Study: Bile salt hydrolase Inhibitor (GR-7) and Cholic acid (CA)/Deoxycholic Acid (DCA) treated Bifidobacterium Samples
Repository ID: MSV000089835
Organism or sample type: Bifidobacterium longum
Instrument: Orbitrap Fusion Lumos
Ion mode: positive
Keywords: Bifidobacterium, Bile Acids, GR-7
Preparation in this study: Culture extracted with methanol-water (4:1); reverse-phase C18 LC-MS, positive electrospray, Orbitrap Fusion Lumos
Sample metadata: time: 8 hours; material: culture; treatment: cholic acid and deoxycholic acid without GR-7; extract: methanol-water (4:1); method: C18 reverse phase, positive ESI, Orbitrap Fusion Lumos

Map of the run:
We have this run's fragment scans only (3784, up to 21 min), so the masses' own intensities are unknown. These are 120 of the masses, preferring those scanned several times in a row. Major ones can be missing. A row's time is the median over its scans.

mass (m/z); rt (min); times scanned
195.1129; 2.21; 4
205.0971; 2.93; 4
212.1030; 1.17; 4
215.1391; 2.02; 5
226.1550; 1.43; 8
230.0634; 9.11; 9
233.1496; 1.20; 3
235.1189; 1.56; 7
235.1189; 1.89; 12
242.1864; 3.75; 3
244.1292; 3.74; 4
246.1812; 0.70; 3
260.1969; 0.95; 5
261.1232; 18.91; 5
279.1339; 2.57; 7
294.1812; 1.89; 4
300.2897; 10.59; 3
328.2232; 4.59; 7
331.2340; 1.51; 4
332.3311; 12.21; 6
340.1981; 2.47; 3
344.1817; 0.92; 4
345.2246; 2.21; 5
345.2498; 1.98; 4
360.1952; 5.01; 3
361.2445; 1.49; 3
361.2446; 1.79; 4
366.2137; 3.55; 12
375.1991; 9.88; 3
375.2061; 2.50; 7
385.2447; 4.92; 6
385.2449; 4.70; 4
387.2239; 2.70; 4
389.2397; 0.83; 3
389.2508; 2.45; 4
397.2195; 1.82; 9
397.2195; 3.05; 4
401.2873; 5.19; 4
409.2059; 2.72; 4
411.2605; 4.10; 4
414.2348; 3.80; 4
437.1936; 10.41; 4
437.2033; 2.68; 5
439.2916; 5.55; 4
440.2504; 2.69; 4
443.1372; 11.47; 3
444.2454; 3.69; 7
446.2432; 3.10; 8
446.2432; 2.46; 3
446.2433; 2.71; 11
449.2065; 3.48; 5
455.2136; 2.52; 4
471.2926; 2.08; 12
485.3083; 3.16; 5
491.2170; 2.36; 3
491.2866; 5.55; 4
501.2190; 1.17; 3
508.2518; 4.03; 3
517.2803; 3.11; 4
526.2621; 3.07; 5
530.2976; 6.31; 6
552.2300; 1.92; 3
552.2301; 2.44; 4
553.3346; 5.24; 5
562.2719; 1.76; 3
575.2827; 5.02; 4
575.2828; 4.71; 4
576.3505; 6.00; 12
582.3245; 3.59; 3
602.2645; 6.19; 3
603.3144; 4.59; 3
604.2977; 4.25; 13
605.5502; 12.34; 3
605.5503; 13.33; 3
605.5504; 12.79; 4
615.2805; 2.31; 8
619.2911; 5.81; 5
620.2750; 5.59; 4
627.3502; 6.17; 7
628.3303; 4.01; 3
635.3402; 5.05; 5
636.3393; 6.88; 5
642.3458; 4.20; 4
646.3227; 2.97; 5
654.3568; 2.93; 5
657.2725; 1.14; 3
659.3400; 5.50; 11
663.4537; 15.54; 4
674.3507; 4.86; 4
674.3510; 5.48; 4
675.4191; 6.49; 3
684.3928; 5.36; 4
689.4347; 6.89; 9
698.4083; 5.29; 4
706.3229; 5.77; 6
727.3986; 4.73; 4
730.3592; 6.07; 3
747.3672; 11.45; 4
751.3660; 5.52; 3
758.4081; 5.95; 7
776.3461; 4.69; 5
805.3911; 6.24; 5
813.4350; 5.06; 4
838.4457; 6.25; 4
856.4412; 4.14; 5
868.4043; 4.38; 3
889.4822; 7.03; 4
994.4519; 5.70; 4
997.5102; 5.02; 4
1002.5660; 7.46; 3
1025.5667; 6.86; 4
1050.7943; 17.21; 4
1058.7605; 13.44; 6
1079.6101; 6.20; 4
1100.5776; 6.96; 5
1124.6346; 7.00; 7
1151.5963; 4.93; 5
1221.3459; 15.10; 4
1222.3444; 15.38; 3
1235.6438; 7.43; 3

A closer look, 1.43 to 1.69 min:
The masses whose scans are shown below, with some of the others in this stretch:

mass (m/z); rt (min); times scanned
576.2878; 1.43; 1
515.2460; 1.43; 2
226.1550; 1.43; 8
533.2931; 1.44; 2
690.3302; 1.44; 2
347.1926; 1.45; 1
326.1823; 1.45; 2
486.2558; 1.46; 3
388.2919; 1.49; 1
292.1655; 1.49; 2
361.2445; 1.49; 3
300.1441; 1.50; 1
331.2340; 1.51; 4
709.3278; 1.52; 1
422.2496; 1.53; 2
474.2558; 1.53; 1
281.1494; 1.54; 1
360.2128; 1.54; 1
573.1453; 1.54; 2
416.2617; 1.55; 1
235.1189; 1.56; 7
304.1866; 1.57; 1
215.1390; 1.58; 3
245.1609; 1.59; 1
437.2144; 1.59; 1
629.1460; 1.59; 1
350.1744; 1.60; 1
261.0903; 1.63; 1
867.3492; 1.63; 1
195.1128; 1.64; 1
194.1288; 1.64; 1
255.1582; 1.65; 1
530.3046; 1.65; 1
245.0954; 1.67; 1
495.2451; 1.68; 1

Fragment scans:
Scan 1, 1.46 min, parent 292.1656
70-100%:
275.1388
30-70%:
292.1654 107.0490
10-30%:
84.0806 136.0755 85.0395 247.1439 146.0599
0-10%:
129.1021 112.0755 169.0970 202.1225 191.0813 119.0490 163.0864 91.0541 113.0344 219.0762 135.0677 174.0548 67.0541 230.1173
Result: Ion formula C15H22N3O3+; adduct and structure open.
Fragment ions: 292.1654 C15H22N3O3+ (precursor); 275.1388 C15H19N2O3+ (loss of NH3); 247.1439 C14H19N2O2+ (loss of CH3NO); 202.1225 C13H16NO+ (loss of C2H6N2O2); 191.0813 C10H11N2O2+; 169.0970 C8H13N2O2+; 163.0864 C9H11N2O+; 146.0599 C9H8NO+; 136.0755 C8H10NO+; 129.1021 C6H13N2O+; 119.0490 C8H7O+; 112.0755 C6H10NO+; 107.0490 C7H7O+; 91.0541 C7H7+; 85.0395 C3H5N2O+; 84.0806 C5H10N+

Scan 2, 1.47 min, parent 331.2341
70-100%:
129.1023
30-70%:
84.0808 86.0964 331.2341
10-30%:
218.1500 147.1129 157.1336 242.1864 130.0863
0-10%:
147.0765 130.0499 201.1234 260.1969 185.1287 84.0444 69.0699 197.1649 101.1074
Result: [M+H]+ of C15H30N4O4; a weak lead is Lys-Ala-Leu, CC(C)CC(NC(=O)C(C)NC(=O)C(N)CCCCN)C(=O)O or something close to it.
Fragment ions: 331.2341 C15H31N4O4+ (precursor); 260.1969 C12H26N3O3+ (loss of C3H5NO); 242.1864 C12H24N3O2+ (loss of C3H7NO2); 218.1500 C9H20N3O3+; 201.1234 C9H17N2O3+; 157.1336 C8H17N2O+; 147.1129 C6H15N2O2+; 147.0765 C5H11N2O3+; 130.0863 C6H12NO2+; 130.0499 C5H8NO3+; 129.1023 C6H13N2O+; 86.0964 C5H12N+; 84.0808 C5H10N+

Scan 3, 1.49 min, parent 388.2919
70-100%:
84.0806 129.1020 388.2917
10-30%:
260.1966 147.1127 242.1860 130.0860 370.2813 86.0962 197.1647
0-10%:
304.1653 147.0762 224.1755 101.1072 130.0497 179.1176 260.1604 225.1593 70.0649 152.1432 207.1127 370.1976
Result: C18H38N5O4+; most likely C18H37N5O4 as [M+H]+. No structure assigned.
Possible structures for C18H37N5O4 [M+H]+ (probability): lysylleucyllysine, CC(C)CC(NC(=O)C(N)CCCCN)C(=O)NC(CCCCN)C(=O)O 13%; leucyllysyllysine, CC(C)CC(N)C(=O)NC(CCCCN)C(=O)NC(CCCCN)C(=O)O 4%; lysylisoleucyllysine, CCC(C)C(NC(=O)C(N)CCCCN)C(=O)NC(CCCCN)C(=O)O 4%; something else 79%
Fragment ions: 388.2917 C18H38N5O4+ (precursor); 370.2813 C18H36N5O3+ (loss of H2O); 260.1966 C12H26N3O3+; 242.1860 C12H24N3O2+; 224.1755 C12H22N3O+; 197.1647 C11H21N2O+; 179.1176 C10H15N2O+; 147.1127 C6H15N2O2+; 147.0762 C5H11N2O3+; 130.0860 C6H12NO2+; 130.0497 C5H8NO3+; 129.1020 C6H13N2O+; 101.1072 C5H13N2+; 86.0962 C5H12N+; 84.0806 C5H10N+

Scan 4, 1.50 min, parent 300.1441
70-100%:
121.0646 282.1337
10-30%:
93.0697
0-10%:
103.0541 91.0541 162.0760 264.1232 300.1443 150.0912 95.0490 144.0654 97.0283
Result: C14H22NO6+; most likely C14H21NO6 as [M+H]+. No structure assigned.
Possible structures for C14H21NO6 [M+H]+ (probability): Oc1ccc(CCNCC2(O)OCC(O)C(O)C2O)cc1 (in silico) 6%; OCC1OC(O)(CNCCc2ccc(O)cc2)C(O)C1O (in silico) 5%; something else 89%
Fragment ions: 300.1443 C14H22NO6+ (precursor); 282.1337 C14H20NO5+ (loss of H2O); 264.1232 C14H18NO4+ (loss of 2 H2O); 162.0760 C6H12NO4+; 150.0912 C9H12NO+; 121.0646 C8H9O+; 103.0541 C8H7+; 95.0490 C6H7O+; 93.0697 C7H9+; 91.0541 C7H7+

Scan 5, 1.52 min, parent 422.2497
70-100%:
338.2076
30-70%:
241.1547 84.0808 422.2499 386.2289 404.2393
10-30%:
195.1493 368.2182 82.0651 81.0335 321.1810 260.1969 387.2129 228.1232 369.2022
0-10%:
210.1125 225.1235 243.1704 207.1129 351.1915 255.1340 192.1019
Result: C18H36N3O8+; most likely C18H35N3O8 as [M+H]+. No structure assigned.
Fragment ions: 422.2499 C18H36N3O8+ (precursor); 404.2393 C18H34N3O7+ (loss of H2O); 387.2129 C18H31N2O7+ (loss of H2O + NH3); 386.2289 C18H32N3O6+ (loss of 2 H2O); 369.2022 C18H29N2O6+ (loss of 2 H2O + NH3); 368.2182 C18H30N3O5+ (loss of 3 H2O); 351.1915 C18H27N2O5+; 338.2076 C17H28N3O4+; 321.1810 C17H25N2O4+; 260.1969 C12H26N3O3+; 243.1704 C12H23N2O3+; 241.1547 C12H21N2O3+; 228.1232 C11H18NO4+; 225.1235 C11H17N2O3+; 210.1125 C11H16NO3+; 207.1129 C11H15N2O2+; 195.1493 C11H19N2O+; 192.1019 C11H14NO2+; 84.0808 C5H10N+; 82.0651 C5H8N+; 81.0335 C5H5O+

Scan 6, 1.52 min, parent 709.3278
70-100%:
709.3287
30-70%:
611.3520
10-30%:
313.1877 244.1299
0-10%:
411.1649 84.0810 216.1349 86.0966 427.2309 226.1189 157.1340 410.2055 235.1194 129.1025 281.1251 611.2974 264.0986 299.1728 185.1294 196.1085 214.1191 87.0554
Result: Best ion formula, uncertain: C27H50N8O12P+.
Fragment ions: 709.3287 C27H50N8O12P+ (precursor); 611.3520 C27H47N8O8+ (loss of H3PO4); 427.2309 C16H36N4O7P+; 235.1194 C11H15N4O2+; 226.1189 C10H16N3O3+; 216.1349 C9H18N3O3+; 196.1085 C9H14N3O2+; 157.1340 C8H17N2O+; 129.1025 C6H13N2O+; 87.0554 C3H7N2O+; 86.0966 C5H12N+; 84.0810 C5H10N+

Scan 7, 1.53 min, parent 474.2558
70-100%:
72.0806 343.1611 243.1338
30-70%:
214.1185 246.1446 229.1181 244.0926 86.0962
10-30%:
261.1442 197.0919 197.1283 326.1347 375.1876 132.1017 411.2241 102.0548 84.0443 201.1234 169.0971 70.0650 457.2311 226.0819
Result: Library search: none. Tentative formulas, best first: C20H36N5O8+, score 0.85. The first would be C20H35N5O8 as [M+H]+. Assuming C20H36N5O8+: fragment formulas: 411.2241 C19H31N4O6+, 375.1876 C15H27N4O7+, 343.1611 C14H23N4O6+, 326.1347 C14H20N3O6+, 261.1442 C11H21N2O5+, 246.1446 C10H20N3O4+, 244.0926 C9H14N3O5+, 243.1338 C11H19N2O4+, 229.1181 C10H17N2O4+, 226.0819 C9H12N3O4+, 214.1185 C9H16N3O3+, 201.1234 C9H17N2O3+, 197.1283 C10H17N2O2+, 197.0919 C9H13N2O3+, 169.0971 C8H13N2O2+, 132.1017 C6H14NO2+, 102.0548 C4H8NO2+, 86.0962 C5H12N+, 84.0443 C4H6NO+, 72.0806 C4H10N+, 70.0650 C4H8N+.

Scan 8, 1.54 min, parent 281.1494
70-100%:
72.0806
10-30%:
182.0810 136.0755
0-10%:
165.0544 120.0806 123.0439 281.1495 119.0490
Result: Neutral formula C14H20N2O4 ([M+H]+); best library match Val-Tyr, SMILES CC(C)C(N)C(=O)NC(Cc1ccc(O)cc1)C(=O)O.
Fragment ions: 281.1495 C14H21N2O4+ (precursor); 182.0810 C9H12NO3+ from *NC(Cc1ccc(O)cc1)C(=O)O; 165.0544 C9H9O3+ from *C(Cc1ccc(O)cc1)C(=O)O; 136.0755 C8H10NO+ tyrosine immonium; 123.0439 C7H7O2+; 119.0490 C8H7O+; 72.0806 C4H10N+ valine immonium

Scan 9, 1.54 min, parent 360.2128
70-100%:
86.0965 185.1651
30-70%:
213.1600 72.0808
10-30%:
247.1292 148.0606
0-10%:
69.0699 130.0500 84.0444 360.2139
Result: C16H30N3O6+; most likely C16H29N3O6 as [M+H]+. No structure assigned. Likely class: Polypeptides.
Possible structures for C16H29N3O6 [M+H]+ (probability): Ile-Val-Glu, CCC(C)C(N)C(=O)NC(C(=O)NC(CCC(=O)O)C(=O)O)C(C)C 48%; Leu-Val-Glu, CC(C)CC(N)C(=O)NC(C(=O)NC(CCC(=O)O)C(=O)O)C(C)C 6%; Val-Ile-Glu, CCC(C)C(NC(=O)C(N)C(C)C)C(=O)NC(CCC(=O)O)C(=O)O 4%; something else 42%
Fragment ions: 360.2139 C16H30N3O6+ (precursor); 247.1292 C10H19N2O5+; 213.1600 C11H21N2O2+; 185.1651 C10H21N2O+; 148.0606 C5H10NO4+; 86.0965 C5H12N+; 72.0808 C4H10N+; 69.0699 C5H9+

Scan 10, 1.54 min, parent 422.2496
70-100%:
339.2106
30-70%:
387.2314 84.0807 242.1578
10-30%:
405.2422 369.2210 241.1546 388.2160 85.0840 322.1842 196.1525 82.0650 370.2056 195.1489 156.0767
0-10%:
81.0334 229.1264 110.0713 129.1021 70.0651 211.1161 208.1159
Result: Ion formula C18H36N3O8+; adduct and structure open. A better scan would help confirm this.

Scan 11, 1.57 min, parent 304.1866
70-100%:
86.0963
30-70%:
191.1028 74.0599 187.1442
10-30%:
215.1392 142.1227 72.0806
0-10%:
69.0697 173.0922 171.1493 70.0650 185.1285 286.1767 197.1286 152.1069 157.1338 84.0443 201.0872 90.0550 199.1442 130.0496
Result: C13H26N3O5+; most likely C13H25N3O5 as [M+H]+. No structure assigned.
Possible structures for C13H25N3O5 [M+H]+ (probability): Ile-Thr-Ala, CCC(C)C(N)C(=O)NC(C(=O)NC(C)C(=O)O)C(C)O 45%; Leu-Thr-Ala, CC(C)CC(N)C(=O)NC(C(=O)NC(C)C(=O)O)C(C)O 6%; something else 49%
Fragment ions: 286.1767 C13H24N3O4+ (loss of H2O); 215.1392 C10H19N2O3+ (loss of C3H7NO2); 197.1286 C10H17N2O2+; 191.1028 C7H15N2O4+; 187.1442 C9H19N2O2+; 185.1285 C9H17N2O2+; 173.0922 C7H13N2O3+; 171.1493 C9H19N2O+; 142.1227 C8H16NO+; 86.0963 C5H12N+; 74.0599 C3H8NO+; 72.0806 C4H10N+; 70.0650 C4H8N+; 69.0697 C5H9+

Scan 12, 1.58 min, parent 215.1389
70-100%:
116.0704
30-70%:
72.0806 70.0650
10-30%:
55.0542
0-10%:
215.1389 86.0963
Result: C10H18N2O3, seen as [M+H]+. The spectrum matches Valylproline, CC(C)C(N)C(=O)N1CCCC1C(=O)O (MSI level 2). No standard was run, so an isomer is possible.
Fragment ions: 215.1389 C10H19N2O3+ (precursor); 116.0704 C5H10NO2+ from *N1CCCC1C(=O)O; 86.0963 C5H12N+; 72.0806 C4H10N+ valine immonium; 70.0650 C4H8N+ pyrrolinium (proline/pyrrolidine immonium); 55.0542 C4H7+

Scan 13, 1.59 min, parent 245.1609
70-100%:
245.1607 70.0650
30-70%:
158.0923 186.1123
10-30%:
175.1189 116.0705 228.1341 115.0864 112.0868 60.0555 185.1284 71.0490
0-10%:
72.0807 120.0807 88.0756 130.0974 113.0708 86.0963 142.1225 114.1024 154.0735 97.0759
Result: Level 2: C4:0 N-Acyl Arginine | C10H20N4O3 | [M+H]+ | CCCC(=O)NC(CCCN=C(N)N)C(=O)O.
Fragment ions: 245.1607 C10H21N4O3+ (precursor); 228.1341 C10H18N3O3+ (loss of NH3); 186.1123 C9H16NO3+ from *CCCC(NC(=O)CCC)C(=O)O; 185.1284 C9H17N2O2+ (loss of CH4N2O); 175.1189 C6H15N4O2+ from *NC(CCCN=C(N)N)C(=O)O; 158.0923 C6H12N3O2+ from *C(CCCN=C(N)N)C(=O)O; 142.1225 C8H16NO+; 130.0974 C5H12N3O+; 116.0705 C5H10NO2+; 115.0864 C5H11N2O+; 114.1024 C5H12N3+; 113.0708 C5H9N2O+; 112.0868 C5H10N3+; 97.0759 C5H9N2+; 88.0756 C4H10NO+ from *NC(=O)CCC; 72.0807 C4H10N+; 71.0490 C4H7O+ from *C(=O)CCC; 70.0650 C4H8N+

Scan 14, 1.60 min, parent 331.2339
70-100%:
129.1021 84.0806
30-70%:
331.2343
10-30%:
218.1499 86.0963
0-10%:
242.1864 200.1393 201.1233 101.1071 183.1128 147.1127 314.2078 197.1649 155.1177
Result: C15H31N4O4+; most likely C15H30N4O4 as [M+H]+. No structure assigned. Likely class: Polypeptides.
Possible structures for C15H30N4O4 [M+H]+ (probability): Ile-Lys-Ala, CCC(C)C(N)C(=O)NC(CCCCN)C(=O)NC(C)C(=O)O 10%; Leu-Lys-Ala, CC(C)CC(N)C(=O)NC(CCCCN)C(=O)NC(C)C(=O)O 3%; something else 87%
Fragment ions: 331.2343 C15H31N4O4+ (precursor); 242.1864 C12H24N3O2+ (loss of C3H7NO2); 218.1499 C9H20N3O3+; 201.1233 C9H17N2O3+; 200.1393 C9H18N3O2+; 129.1021 C6H13N2O+; 86.0963 C5H12N+; 84.0806 C5H10N+

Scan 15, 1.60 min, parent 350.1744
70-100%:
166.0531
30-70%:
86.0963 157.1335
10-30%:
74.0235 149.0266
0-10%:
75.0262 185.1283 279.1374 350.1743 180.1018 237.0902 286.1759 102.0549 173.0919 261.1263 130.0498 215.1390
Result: C14H28N3O5S+; most likely C14H27N3O5S as [M+H]+. No structure assigned.
Possible structures for C14H27N3O5S [M+H]+ (probability): CC(C)CC(NC(=O)C(C)N)C(=O)NC(CCS(C)=O)C(=O)O (in silico) 11%; CCC(C)C(NC(=O)C(C)N)C(=O)NC(CCS(C)=O)C(=O)O (in silico) 8%; CCC(C)C(N)C(=O)NC(C)C(=O)NC(CCS(C)=O)C(=O)O (in silico) 4%; something else 77%
Fragment ions: 350.1743 C14H28N3O5S+ (precursor); 279.1374 C11H23N2O4S+ (loss of C3H5NO); 185.1283 C9H17N2O2+; 180.1018 C10H14NO2+; 166.0531 C5H12NO3S+; 157.1335 C8H17N2O+; 149.0266 C5H9O3S+; 86.0963 C5H12N+; 75.0262 C3H7S+; 74.0235 C2H4NO2+

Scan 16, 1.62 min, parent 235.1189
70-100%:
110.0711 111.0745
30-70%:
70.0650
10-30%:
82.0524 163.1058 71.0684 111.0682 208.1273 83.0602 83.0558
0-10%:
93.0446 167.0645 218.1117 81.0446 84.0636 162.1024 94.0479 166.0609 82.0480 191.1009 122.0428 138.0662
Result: [M+H]+ of C11H14N4O2, probably Cyclo(his-pro), O=C1C(Cc2cnc[nH]2)N=C(O)C2CCCN12. Likely class: Carboxylic acids and derivatives.
Possible structures for C11H14N4O2 [M+H]+ (probability): Cyclo(his-pro), O=C1C(Cc2cnc[nH]2)N=C(O)C2CCCN12 83%; something else 17%
Fragment ions: 166.0609 C7H8N3O2+ (loss of C4H7N); 162.1024 C9H12N3+ (loss of C2H3NO2); 110.0711 C5H8N3+ histidine immonium; 93.0446 C5H5N2+; 83.0602 C4H7N2+ from *Cc1cnc[nH]1; 81.0446 C4H5N2+ from *Cc1cnc[nH]1; 70.0650 C4H8N+ pyrrolinium (proline/pyrrolidine immonium)

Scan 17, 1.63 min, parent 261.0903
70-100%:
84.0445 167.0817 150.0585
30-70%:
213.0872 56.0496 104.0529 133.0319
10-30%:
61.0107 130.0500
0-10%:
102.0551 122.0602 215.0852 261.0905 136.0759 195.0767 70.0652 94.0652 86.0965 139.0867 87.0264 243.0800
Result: Formula C10H16N2O4S, ion [M+H]+. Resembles PyroGlu-Met (C(=O)(O)C(CCSC)NC(=O)C1CCC(=O)N1) but not peak for peak; possibly an isomer.
Fragment ions: 261.0905 C10H17N2O4S+ (precursor); 243.0800 C10H15N2O3S+ (loss of H2O); 215.0852 C9H15N2O2S+ (loss of CH2O2); 213.0872 C9H13N2O4+ (loss of CH4S); 195.0767 C9H11N2O3+; 167.0817 C8H11N2O2+ (loss of C2H6O2S); 150.0585 C5H12NO2S+; 139.0867 C7H11N2O+; 133.0319 C5H9O2S+; 130.0500 C5H8NO3+; 122.0602 C7H8NO+; 104.0529 C4H10NS+; 102.0551 C4H8NO2+; 94.0652 C6H8N+; 86.0965 C5H12N+; 84.0445 C4H6NO+

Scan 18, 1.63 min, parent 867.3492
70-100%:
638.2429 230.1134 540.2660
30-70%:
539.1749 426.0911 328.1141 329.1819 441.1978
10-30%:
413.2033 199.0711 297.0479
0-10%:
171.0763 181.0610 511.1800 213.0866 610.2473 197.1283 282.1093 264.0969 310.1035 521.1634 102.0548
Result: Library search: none. No formula scored well. Low-mass fragments fit 171.0763 C7H11N2O3+, 102.0548 C4H8NO2+.

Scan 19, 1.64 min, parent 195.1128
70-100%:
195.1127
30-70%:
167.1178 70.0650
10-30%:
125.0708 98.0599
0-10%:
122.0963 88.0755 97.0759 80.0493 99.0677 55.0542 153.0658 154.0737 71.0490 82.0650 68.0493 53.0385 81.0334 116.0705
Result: Ion formula C10H15N2O2+; adduct and structure open.
Fragment ions: 195.1127 C10H15N2O2+ (precursor); 167.1178 C9H15N2O+ (loss of CO); 125.0708 C6H9N2O+ (loss of C4H6O); 122.0963 C8H12N+ (loss of C2H3NO2); 98.0599 C5H8NO+ (loss of C5H7NO); 97.0759 C5H9N2+ (loss of C5H6O2); 88.0755 C4H10NO+; 80.0493 C5H6N+; 70.0650 C4H8N+

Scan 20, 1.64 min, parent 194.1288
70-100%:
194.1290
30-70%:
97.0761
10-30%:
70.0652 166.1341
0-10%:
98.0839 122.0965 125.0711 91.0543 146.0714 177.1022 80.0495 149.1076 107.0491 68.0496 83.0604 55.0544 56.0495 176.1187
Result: Ion formula C10H16N3O+; adduct and structure open.
Fragment ions: 194.1290 C10H16N3O+ (precursor); 177.1022 C10H13N2O+ (loss of NH3); 166.1341 C9H16N3+ (loss of CO); 149.1076 C9H13N2+ (loss of CH3NO); 146.0714 C8H8N3+; 125.0711 C6H9N2O+ (loss of C4H7N); 122.0965 C8H12N+ (loss of C2H4N2O); 97.0761 C5H9N2+ (loss of C5H7NO); 91.0543 C7H7+; 80.0495 C5H6N+; 70.0652 C4H8N+

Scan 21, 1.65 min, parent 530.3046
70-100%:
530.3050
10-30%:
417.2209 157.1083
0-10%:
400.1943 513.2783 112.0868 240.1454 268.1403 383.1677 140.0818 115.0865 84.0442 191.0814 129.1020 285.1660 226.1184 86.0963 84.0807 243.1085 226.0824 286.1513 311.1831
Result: C21H40N9O7+; most likely C21H39N9O7 as [M+H]+. No structure assigned.
Fragment ions: 530.3050 C21H40N9O7+ (precursor); 513.2783 C21H37N8O7+ (loss of NH3); 417.2209 C15H29N8O6+; 400.1943 C15H26N7O6+; 383.1677 C15H23N6O6+; 311.1831 C13H23N6O3+; 268.1403 C11H18N5O3+; 243.1085 C9H15N4O4+; 240.1454 C10H18N5O2+; 226.1184 C10H16N3O3+; 191.0814 C10H11N2O2+; 157.1083 C6H13N4O+; 140.0818 C6H10N3O+; 129.1020 C6H13N2O+; 115.0865 C5H11N2O+; 112.0868 C5H10N3+; 86.0963 C5H12N+; 84.0807 C5H10N+; 84.0442 C4H6NO+

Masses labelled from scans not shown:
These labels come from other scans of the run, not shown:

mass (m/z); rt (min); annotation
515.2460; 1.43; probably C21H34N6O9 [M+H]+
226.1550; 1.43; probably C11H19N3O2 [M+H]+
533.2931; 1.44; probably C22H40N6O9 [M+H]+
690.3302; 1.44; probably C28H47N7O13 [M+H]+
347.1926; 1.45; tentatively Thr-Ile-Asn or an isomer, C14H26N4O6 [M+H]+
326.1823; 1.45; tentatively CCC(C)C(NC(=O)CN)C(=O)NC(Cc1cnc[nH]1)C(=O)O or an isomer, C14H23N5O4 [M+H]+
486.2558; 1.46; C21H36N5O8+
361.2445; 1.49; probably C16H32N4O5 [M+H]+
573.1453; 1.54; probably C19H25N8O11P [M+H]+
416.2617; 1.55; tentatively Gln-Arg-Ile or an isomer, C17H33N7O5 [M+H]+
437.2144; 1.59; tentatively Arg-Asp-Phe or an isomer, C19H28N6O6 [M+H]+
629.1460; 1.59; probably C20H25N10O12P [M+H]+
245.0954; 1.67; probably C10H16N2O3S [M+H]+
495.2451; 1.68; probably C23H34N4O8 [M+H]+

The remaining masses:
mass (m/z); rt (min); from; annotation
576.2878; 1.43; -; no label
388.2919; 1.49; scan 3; probably C18H37N5O4 [M+H]+
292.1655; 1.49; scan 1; C15H22N3O3+
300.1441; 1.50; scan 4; probably C14H21NO6 [M+H]+
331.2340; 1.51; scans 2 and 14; tentatively Lys-Ala-Leu or an isomer, C15H30N4O4 [M+H]+
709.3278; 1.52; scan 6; tentatively C27H50N8O12P+
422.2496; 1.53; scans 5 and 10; probably C18H35N3O8 [M+H]+
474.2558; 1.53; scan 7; no label
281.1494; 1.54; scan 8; putatively Val-Tyr, C14H20N2O4 [M+H]+
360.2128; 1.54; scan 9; probably C16H29N3O6 [M+H]+
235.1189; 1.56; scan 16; likely Cyclo(his-pro), C11H14N4O2 [M+H]+
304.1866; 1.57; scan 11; probably C13H25N3O5 [M+H]+
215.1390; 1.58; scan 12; putatively Valylproline, C10H18N2O3 [M+H]+
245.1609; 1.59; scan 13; putatively C4:0 N-Acyl Arginine, C10H20N4O3 [M+H]+
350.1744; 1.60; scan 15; probably C14H27N3O5S [M+H]+
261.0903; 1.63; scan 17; tentatively PyroGlu-Met or an isomer, C10H16N2O4S [M+H]+
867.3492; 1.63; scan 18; no label
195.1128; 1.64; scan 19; C10H15N2O2+
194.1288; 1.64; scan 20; C10H16N3O+
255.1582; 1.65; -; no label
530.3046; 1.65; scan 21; probably C21H39N9O7 [M+H]+